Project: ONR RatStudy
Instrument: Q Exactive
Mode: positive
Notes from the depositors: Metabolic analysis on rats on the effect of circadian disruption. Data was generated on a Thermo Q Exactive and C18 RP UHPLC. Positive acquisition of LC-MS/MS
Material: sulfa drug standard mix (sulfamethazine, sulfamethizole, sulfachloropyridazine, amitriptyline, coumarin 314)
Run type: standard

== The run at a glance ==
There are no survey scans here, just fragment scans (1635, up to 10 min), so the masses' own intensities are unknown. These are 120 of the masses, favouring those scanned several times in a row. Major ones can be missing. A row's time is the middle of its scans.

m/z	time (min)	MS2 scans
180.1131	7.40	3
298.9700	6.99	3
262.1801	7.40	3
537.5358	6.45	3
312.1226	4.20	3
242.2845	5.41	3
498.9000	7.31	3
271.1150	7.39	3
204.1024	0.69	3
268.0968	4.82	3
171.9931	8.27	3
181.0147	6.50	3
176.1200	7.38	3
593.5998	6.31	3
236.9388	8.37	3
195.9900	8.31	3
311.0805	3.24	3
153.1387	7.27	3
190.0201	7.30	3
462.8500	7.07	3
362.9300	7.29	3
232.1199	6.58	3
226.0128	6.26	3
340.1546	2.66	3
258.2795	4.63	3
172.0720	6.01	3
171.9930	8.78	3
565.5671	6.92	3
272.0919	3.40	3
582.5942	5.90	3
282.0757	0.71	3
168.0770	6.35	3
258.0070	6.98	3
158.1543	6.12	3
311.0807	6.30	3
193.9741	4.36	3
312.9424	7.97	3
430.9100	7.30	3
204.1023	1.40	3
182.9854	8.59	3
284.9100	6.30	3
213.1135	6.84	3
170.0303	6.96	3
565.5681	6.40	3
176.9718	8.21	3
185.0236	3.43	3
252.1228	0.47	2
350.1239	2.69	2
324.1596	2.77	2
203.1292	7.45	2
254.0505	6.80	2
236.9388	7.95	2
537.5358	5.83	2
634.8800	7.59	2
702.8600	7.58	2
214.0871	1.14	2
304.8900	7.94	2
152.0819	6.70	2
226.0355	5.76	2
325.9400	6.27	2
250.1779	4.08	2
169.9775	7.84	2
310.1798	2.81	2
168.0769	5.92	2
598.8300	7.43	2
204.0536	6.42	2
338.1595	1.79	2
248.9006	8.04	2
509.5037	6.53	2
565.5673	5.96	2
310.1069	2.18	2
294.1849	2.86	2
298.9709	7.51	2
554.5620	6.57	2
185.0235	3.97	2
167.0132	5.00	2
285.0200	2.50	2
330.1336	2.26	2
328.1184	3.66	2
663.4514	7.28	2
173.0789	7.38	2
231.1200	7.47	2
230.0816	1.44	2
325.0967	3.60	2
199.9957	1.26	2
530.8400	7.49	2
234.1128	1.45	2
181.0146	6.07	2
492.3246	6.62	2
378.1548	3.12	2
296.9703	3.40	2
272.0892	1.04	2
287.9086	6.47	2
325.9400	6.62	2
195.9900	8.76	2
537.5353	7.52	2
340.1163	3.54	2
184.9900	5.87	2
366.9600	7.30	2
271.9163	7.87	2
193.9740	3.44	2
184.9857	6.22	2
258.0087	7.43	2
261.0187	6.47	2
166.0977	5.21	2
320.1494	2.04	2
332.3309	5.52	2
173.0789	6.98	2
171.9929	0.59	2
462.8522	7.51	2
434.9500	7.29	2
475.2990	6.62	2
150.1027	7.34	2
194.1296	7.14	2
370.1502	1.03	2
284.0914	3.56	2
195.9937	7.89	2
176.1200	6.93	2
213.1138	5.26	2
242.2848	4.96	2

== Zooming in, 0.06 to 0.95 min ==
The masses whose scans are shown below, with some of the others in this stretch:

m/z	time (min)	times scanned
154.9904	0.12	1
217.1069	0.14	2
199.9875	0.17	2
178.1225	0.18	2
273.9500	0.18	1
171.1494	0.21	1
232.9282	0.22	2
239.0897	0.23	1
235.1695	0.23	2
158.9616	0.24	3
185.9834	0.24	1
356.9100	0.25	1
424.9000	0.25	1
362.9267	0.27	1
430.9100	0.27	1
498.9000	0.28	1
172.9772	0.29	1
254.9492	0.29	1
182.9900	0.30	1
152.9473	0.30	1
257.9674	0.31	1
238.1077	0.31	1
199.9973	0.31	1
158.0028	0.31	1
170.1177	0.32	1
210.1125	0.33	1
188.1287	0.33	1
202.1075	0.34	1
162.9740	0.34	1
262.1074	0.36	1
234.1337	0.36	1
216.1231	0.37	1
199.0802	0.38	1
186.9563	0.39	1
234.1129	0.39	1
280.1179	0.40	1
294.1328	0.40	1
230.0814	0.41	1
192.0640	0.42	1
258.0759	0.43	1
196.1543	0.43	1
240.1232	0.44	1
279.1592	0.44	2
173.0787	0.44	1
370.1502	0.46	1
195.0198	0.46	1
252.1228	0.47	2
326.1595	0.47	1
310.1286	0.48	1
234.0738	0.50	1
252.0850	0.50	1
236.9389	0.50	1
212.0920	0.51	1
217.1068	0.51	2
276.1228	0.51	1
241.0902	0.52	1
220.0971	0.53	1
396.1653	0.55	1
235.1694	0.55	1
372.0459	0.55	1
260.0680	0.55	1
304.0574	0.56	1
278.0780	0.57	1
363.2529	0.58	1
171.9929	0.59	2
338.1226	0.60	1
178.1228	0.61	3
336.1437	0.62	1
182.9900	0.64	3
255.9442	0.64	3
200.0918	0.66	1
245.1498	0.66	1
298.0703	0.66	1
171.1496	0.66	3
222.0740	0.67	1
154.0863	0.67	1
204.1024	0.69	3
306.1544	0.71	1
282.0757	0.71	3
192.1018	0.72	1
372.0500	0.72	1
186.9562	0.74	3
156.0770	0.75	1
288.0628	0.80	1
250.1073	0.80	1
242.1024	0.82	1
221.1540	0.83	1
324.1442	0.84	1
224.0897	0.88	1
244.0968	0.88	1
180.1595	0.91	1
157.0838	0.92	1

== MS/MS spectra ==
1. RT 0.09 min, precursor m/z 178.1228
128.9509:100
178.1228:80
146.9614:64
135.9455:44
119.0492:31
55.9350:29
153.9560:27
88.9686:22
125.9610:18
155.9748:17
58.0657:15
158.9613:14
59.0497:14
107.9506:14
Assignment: Composition C11H16NO+; not identified further. Some main peaks are unassigned, so the spectrum may be mixed.

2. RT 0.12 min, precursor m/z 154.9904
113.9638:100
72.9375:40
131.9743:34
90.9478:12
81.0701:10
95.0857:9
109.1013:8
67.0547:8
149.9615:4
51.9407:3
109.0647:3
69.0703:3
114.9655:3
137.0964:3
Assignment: Likely inorganic or metal-containing ion. Estimated probability 0.80.

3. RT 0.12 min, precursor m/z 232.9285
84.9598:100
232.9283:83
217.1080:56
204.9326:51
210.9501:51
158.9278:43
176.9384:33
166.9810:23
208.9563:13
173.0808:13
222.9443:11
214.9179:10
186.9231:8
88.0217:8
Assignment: Likely inorganic or metal-containing ion. Estimated probability 0.80.

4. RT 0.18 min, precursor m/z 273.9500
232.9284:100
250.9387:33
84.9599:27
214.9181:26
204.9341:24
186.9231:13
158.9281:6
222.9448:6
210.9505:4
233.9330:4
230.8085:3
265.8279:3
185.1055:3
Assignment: Likely inorganic or metal-containing ion. Estimated probability 0.80.

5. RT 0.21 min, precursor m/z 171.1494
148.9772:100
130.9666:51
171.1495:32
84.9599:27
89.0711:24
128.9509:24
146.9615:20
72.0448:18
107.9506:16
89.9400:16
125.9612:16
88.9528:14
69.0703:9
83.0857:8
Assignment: Tentative composition C9H19N2O+. Some main peaks are unassigned, so the spectrum may be mixed.

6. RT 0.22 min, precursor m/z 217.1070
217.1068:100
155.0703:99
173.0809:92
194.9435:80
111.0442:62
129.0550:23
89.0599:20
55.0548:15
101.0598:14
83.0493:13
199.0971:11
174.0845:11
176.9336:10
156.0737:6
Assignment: [M+H]+ of C10H16O5; a weak lead is Lactone G (AA-DEG), O=C1CCCCC(=O)OCCOCCO1 or something close to it. Estimated probability 0.59.
Assigned peaks: 217.1068 = precursor; 199.0971 = C10H15O4+; 173.0809 = C8H13O4+; 155.0703 = C8H11O3+; 129.0550 = C6H9O3+; 111.0442 = C6H7O2+; 101.0598 = C5H9O2+; 89.0599 = C4H9O2+; 83.0493 = C5H7O+; 55.0548 = C4H7+
Candidates for C10H16O5 [M+H]+, with the chance of each: Lactone G (AA-DEG), O=C1CCCCC(=O)OCCOCCO1 38%; not listed 62%

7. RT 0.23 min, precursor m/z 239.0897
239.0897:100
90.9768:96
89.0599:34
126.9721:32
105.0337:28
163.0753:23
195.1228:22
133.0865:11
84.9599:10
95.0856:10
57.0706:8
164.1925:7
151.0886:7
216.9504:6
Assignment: Fragments with one fitting formula: 95.0856 C7H11+, 89.0599 C4H9O2+, 57.0706 C4H9+. Commonly read as 89.0599 (polyethylene glycol unit), though other structures fit. No confident formula. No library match.

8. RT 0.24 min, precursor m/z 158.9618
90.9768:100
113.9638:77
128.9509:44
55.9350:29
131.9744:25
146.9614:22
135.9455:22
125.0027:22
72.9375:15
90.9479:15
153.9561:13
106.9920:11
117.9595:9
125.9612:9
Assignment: Likely salt cluster ion. Estimated probability 0.80.

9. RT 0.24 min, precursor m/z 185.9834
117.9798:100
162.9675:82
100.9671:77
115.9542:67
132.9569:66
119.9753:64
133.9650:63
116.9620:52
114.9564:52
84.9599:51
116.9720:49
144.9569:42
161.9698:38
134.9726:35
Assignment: Likely inorganic or metal-containing ion. Estimated probability 0.80.

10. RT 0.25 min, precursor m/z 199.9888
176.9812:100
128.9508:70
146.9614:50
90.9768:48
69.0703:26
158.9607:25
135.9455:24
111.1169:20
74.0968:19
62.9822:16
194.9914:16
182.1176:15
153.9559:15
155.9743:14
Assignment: Likely inorganic or metal-containing ion. Estimated probability 0.80.

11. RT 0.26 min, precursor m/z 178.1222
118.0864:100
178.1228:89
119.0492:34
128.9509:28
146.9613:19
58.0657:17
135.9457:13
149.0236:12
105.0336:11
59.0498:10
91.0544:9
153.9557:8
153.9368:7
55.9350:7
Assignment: Tentative composition C11H16NO+. Some main peaks are unassigned, so the spectrum may be mixed.

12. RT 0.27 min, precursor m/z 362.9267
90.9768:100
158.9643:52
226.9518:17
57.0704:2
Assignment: Likely salt cluster ion. Estimated probability 0.94.

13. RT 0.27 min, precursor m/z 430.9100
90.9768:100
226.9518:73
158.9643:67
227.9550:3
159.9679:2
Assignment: Likely salt cluster ion. Estimated probability 0.80.

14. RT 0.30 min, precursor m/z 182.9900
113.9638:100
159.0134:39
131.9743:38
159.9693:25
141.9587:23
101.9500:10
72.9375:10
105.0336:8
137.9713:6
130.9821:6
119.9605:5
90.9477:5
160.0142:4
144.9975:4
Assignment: Likely inorganic or metal-containing ion. Estimated probability 0.80.

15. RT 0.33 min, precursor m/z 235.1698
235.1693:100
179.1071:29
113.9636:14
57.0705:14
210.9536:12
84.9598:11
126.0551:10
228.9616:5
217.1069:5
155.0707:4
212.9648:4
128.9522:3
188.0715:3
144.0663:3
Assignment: Ion C15H23O2+, likely [M+H]+ of C15H22O2; structure open.

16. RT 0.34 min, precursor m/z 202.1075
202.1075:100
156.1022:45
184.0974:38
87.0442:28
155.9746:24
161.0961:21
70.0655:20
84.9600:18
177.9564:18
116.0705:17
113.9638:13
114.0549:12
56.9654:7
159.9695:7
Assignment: Ion C9H16NO4+, likely [M+H]+ of C9H15NO4; structure open. Estimated probability 0.96. Likely class: Carboxylic acids and derivatives.
Assigned peaks: 202.1075 = precursor; 184.0974 = C9H14NO3+; 156.1022 = C8H14NO2+; 116.0705 = C5H10NO2+; 114.0549 = C5H8NO2+; 87.0442 = C4H7O2+; 70.0655 = C4H8N+

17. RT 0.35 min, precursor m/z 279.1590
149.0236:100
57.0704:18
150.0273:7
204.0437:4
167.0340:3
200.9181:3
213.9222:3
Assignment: Ion C16H23O4+, likely [M+H]+ of C16H22O4; structure open. Estimated probability 1.00. Likely class: Benzene and substituted derivatives.
Assigned peaks: 149.0236 = C8H5O3+; 57.0704 = C4H9+

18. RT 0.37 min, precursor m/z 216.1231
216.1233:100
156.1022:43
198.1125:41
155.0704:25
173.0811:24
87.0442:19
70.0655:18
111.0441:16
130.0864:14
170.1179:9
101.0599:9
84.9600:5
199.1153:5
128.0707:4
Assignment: Ion C10H18NO4+, likely [M+H]+ of C10H17NO4; structure open. Estimated probability 0.90.
Assigned peaks: 216.1233 = precursor; 198.1125 = C10H16NO3+; 173.0811 = C8H13O4+; 170.1179 = C9H16NO2+; 156.1022 = C8H14NO2+; 155.0704 = C8H11O3+; 130.0864 = C6H12NO2+; 128.0707 = C6H10NO2+; 111.0441 = C6H7O2+; 101.0599 = C5H9O2+; 87.0442 = C4H7O2+; 70.0655 = C4H8N+

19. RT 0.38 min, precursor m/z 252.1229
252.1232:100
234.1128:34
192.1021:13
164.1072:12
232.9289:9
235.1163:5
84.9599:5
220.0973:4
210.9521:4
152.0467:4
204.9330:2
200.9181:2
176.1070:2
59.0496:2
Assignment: Ion C13H18NO4+, likely [M+H]+ of C13H17NO4; structure open. Estimated probability 0.92.
Assigned peaks: 252.1232 = precursor; 234.1128 = C13H16NO3+; 220.0973 = C12H14NO3+; 192.1021 = C11H14NO2+; 176.1070 = C11H14NO+; 164.1072 = C10H14NO+; 152.0467 = C8H8O3+•; 59.0496 = C3H7O+
Candidates for C13H17NO4 [M+H]+, with the chance of each: methyl 2-hydroxy-2-(3-morpholin-4-ylphenyl)acetate, COC(=O)C(O)c1cccc(N2CCOCC2)c1 5%; methyl 2-hydroxy-2-(2-morpholin-4-ylphenyl)acetate, COC(=O)C(O)c1ccccc1N1CCOCC1 5%; not listed 90%

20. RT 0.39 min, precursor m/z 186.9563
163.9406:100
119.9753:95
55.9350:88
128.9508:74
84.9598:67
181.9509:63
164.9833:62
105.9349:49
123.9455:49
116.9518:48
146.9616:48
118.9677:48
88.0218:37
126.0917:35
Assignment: Likely inorganic or metal-containing ion. Estimated probability 0.80.

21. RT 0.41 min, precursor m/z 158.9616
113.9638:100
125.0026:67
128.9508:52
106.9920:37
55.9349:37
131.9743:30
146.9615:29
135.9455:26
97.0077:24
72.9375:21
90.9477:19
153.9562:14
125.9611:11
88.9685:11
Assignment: Likely salt cluster ion. Estimated probability 0.80.

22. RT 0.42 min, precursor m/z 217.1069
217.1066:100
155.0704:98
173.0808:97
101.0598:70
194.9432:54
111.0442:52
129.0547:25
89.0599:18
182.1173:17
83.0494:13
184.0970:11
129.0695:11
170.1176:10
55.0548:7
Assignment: [M+H]+ of C10H16O5; a weak lead is Lactone G (AA-DEG), O=C1CCCCC(=O)OCCOCCO1 or something close to it. Estimated probability 0.60.
Assigned peaks: 217.1066 = precursor; 173.0808 = C8H13O4+; 155.0704 = C8H11O3+; 129.0547 = C6H9O3+; 111.0442 = C6H7O2+; 101.0598 = C5H9O2+; 89.0599 = C4H9O2+; 83.0494 = C5H7O+; 55.0548 = C4H7+
Candidates for C10H16O5 [M+H]+, with the chance of each: Lactone G (AA-DEG), O=C1CCCCC(=O)OCCOCCO1 30%; not listed 70%

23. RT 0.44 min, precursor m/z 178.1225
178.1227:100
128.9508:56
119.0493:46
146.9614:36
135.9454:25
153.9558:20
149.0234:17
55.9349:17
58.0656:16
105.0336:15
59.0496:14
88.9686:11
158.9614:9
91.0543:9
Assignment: Composition C11H16NO+; not identified further.

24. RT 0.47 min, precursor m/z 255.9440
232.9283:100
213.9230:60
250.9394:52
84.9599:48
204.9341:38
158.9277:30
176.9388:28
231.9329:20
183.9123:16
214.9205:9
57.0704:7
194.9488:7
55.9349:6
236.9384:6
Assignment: Likely inorganic or metal-containing ion. Estimated probability 0.80.

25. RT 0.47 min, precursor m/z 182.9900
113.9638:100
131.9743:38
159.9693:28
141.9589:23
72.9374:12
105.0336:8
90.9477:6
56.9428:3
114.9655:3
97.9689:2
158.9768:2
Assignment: Likely inorganic or metal-containing ion. Estimated probability 0.80.

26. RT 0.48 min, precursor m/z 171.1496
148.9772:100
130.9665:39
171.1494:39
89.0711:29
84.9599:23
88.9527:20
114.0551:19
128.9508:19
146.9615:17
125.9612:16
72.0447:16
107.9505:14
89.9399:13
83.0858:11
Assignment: Tentative composition C9H19N2O+. Some main peaks are unassigned, so the spectrum may be mixed.

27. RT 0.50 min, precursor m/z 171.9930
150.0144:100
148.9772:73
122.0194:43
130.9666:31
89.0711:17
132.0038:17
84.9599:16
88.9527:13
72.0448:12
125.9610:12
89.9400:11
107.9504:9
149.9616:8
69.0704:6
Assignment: Likely inorganic or metal-containing ion. A better scan would help confirm this. Estimated probability 0.78.

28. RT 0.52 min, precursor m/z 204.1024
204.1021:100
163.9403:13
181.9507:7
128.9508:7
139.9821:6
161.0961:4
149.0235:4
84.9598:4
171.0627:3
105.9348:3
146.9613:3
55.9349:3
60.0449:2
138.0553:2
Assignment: Likely inorganic or metal-containing ion. A better scan would help confirm this. Estimated probability 0.75.

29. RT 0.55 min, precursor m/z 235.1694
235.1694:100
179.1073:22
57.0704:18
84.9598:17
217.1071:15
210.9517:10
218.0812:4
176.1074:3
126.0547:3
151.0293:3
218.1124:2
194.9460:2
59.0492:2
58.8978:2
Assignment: Tentatively 3,5-Ditert-butyl-4-hydroxybenzaldehyde, CC(C)(C)c1cc(C=O)cc(C(C)(C)C)c1O (C15H22O2, [M+H]+).

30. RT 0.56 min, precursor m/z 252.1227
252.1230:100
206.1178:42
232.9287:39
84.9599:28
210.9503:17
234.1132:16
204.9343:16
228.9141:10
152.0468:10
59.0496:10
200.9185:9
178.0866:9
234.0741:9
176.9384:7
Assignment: Ion C13H18NO4+, likely [M+H]+ of C13H17NO4; structure open.

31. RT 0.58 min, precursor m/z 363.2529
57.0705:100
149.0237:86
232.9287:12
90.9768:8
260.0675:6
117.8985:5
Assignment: Ion C22H35O4+, likely [M+H]+ of C22H34O4; structure open. Estimated probability 1.00. Likely class: Benzene and substituted derivatives.
Assigned peaks: 149.0237 = C8H5O3+; 57.0705 = C4H9+
Candidates for C22H34O4 [M+H]+, with the chance of each: Diisoheptyl phthalate, CC(C)CCCCOC(=O)c1ccccc1C(=O)OCCCCC(C)C 24%; Diheptyl phthalate, CCCCCCCOC(=O)c1ccccc1C(=O)OCCCCCCC 23%; not listed 53%

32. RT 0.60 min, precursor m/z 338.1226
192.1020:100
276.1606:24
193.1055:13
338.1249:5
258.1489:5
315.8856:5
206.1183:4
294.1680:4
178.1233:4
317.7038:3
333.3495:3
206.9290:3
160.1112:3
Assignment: Formula candidates: C16H20NO7+ 0.28. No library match.

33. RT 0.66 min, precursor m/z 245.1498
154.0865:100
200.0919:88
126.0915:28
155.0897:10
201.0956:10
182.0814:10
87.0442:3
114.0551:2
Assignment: Composition C11H21N2O4+; not identified further. Estimated probability 0.99.
Assigned peaks: 200.0919 = C9H14NO4+; 182.0814 = C9H12NO3+; 154.0865 = C8H12NO2+; 126.0915 = C7H12NO+

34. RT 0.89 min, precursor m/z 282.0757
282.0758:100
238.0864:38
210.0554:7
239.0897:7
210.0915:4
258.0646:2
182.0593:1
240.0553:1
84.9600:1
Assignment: Ion C16H12NO4+, likely [M+H]+ of C16H11NO4; structure open. Estimated probability 0.82.
Assigned peaks: 282.0758 = precursor; 238.0864 = C15H12NO2+; 210.0915 = C14H12NO+; 210.0554 = C13H8NO2+

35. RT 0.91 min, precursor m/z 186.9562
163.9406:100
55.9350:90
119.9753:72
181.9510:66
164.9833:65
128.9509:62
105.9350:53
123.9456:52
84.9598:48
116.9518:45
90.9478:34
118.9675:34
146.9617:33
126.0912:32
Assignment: Likely inorganic or metal-containing ion. Estimated probability 0.80.

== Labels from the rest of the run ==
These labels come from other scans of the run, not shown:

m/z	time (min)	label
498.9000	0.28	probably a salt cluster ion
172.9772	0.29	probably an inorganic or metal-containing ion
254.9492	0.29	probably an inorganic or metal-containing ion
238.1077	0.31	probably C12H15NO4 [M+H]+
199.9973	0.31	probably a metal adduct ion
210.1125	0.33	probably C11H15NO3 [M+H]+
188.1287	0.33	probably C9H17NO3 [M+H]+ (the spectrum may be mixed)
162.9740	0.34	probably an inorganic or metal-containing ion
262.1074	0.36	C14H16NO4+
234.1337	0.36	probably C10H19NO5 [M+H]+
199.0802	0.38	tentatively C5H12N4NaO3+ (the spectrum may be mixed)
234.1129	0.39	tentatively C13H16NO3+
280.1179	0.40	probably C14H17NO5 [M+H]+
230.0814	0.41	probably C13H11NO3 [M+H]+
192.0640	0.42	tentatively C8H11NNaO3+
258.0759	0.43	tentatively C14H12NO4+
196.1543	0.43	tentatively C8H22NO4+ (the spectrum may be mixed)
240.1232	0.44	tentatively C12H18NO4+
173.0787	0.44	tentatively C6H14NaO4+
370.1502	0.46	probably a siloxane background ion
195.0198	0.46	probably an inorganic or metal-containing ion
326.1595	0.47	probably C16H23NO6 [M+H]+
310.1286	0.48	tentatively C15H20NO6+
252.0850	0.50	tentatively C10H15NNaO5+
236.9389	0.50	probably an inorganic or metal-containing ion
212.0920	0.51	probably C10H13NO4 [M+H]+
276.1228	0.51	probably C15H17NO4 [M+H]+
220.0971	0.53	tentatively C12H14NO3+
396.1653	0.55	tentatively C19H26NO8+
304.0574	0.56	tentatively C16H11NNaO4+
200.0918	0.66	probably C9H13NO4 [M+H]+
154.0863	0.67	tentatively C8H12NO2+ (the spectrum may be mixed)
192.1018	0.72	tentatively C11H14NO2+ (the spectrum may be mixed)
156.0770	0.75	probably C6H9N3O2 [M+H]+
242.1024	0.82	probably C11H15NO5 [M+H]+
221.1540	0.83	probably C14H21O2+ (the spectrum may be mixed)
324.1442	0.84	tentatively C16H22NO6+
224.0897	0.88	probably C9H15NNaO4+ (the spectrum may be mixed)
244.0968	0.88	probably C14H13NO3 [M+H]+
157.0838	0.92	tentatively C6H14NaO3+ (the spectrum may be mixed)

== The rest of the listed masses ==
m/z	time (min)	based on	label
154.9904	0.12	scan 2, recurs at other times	probably an inorganic or metal-containing ion (perhaps background, or a peak's tail)
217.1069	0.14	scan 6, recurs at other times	tentatively Lactone G (AA-DEG) or an isomer, C10H16O5 [M+H]+, usually a lab contaminant (perhaps background, or a peak's tail)
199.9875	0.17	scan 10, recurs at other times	probably an inorganic or metal-containing ion (perhaps background, or a peak's tail)
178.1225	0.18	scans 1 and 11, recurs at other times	probably C11H16NO+ (the spectrum may be mixed) (perhaps background, or a peak's tail)
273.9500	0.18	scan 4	probably an inorganic or metal-containing ion
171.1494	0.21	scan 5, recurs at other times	tentatively C9H19N2O+ (the spectrum may be mixed) (perhaps background, or a peak's tail)
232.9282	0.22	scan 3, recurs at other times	probably an inorganic or metal-containing ion (perhaps background, or a peak's tail)
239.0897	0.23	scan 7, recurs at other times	unknown (perhaps background, or a peak's tail)
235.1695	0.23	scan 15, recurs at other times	probably C15H22O2 [M+H]+ (perhaps background, or a peak's tail)
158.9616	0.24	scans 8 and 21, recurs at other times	probably a salt cluster ion (perhaps background, or a peak's tail)
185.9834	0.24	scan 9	probably an inorganic or metal-containing ion
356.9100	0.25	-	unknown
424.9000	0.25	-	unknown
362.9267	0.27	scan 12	probably a salt cluster ion
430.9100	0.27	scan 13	probably a salt cluster ion
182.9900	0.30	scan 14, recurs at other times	probably an inorganic or metal-containing ion (perhaps background, or a peak's tail)
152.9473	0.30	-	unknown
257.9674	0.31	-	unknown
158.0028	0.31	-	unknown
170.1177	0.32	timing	probably [M+H-H2O]+ of the molecule that gives 188.1287 (C9H17NO3)
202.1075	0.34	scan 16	probably C9H15NO4 [M+H]+
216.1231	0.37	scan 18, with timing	probably [M+H-H2O]+ of the molecule that gives 234.1337 (C10H19NO5)
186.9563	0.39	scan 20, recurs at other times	probably an inorganic or metal-containing ion (perhaps background, or a peak's tail)
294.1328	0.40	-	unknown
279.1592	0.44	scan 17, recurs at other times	probably C16H22O4 [M+H]+ (perhaps background, or a peak's tail)
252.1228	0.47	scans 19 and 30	probably C13H17NO4 [M+H]+
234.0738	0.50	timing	probably [M+Na]+ of the molecule that gives 212.0920 (C10H13NO4)
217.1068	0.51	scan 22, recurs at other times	tentatively Lactone G (AA-DEG) or an isomer, C10H16O5 [M+H]+, usually a lab contaminant (perhaps background, or a peak's tail)
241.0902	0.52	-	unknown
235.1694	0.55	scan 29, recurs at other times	tentatively 3,5-Ditert-butyl-4-hydroxybenzaldehyde, C15H22O2 [M+H]+, usually a lab contaminant (perhaps background, or a peak's tail)
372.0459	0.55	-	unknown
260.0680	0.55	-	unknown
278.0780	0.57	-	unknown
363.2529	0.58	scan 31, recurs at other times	probably C22H34O4 [M+H]+ (perhaps background, or a peak's tail)
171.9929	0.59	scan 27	probably an inorganic or metal-containing ion
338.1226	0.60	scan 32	unknown
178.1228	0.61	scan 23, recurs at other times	probably C11H16NO+ (perhaps background, or a peak's tail)
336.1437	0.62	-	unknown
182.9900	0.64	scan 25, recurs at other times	probably an inorganic or metal-containing ion (perhaps background, or a peak's tail)
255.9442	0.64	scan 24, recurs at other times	probably an inorganic or metal-containing ion (perhaps background, or a peak's tail)
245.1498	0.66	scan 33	C11H21N2O4+
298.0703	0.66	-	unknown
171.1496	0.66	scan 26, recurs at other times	tentatively C9H19N2O+ (the spectrum may be mixed) (perhaps background, or a peak's tail)
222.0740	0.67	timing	probably [M+Na]+ of the molecule that gives 200.0918 (C9H13NO4)
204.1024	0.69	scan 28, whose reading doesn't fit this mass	unknown
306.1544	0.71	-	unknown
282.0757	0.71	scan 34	probably C16H11NO4 [M+H]+
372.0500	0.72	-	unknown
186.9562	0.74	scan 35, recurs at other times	probably an inorganic or metal-containing ion (perhaps background, or a peak's tail)
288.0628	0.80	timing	probably [M+2Na-H]+ of the molecule that gives 244.0968 (C14H13NO3)
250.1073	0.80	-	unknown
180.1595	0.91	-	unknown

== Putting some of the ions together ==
- At 0.33 min, 2 masses probably come from one molecule, C9H17NO3: 188.1287 [M+H]+ and 170.1177 [M+H-H2O]+.
- At 0.36 min, 2 masses probably come from one molecule, C10H19NO5: 234.1337 [M+H]+ and 216.1231 [M+H-H2O]+.
- At 0.51 min, 2 masses probably come from one molecule, C10H13NO4: 212.0920 [M+H]+ and 234.0738 [M+Na]+.
- At 0.66 min, 2 masses probably come from one molecule, C9H13NO4: 200.0918 [M+H]+ and 222.0740 [M+Na]+.
- At 0.88 min, 2 masses probably come from one molecule, C14H13NO3: 244.0968 [M+H]+ and 288.0628 [M+2Na-H]+.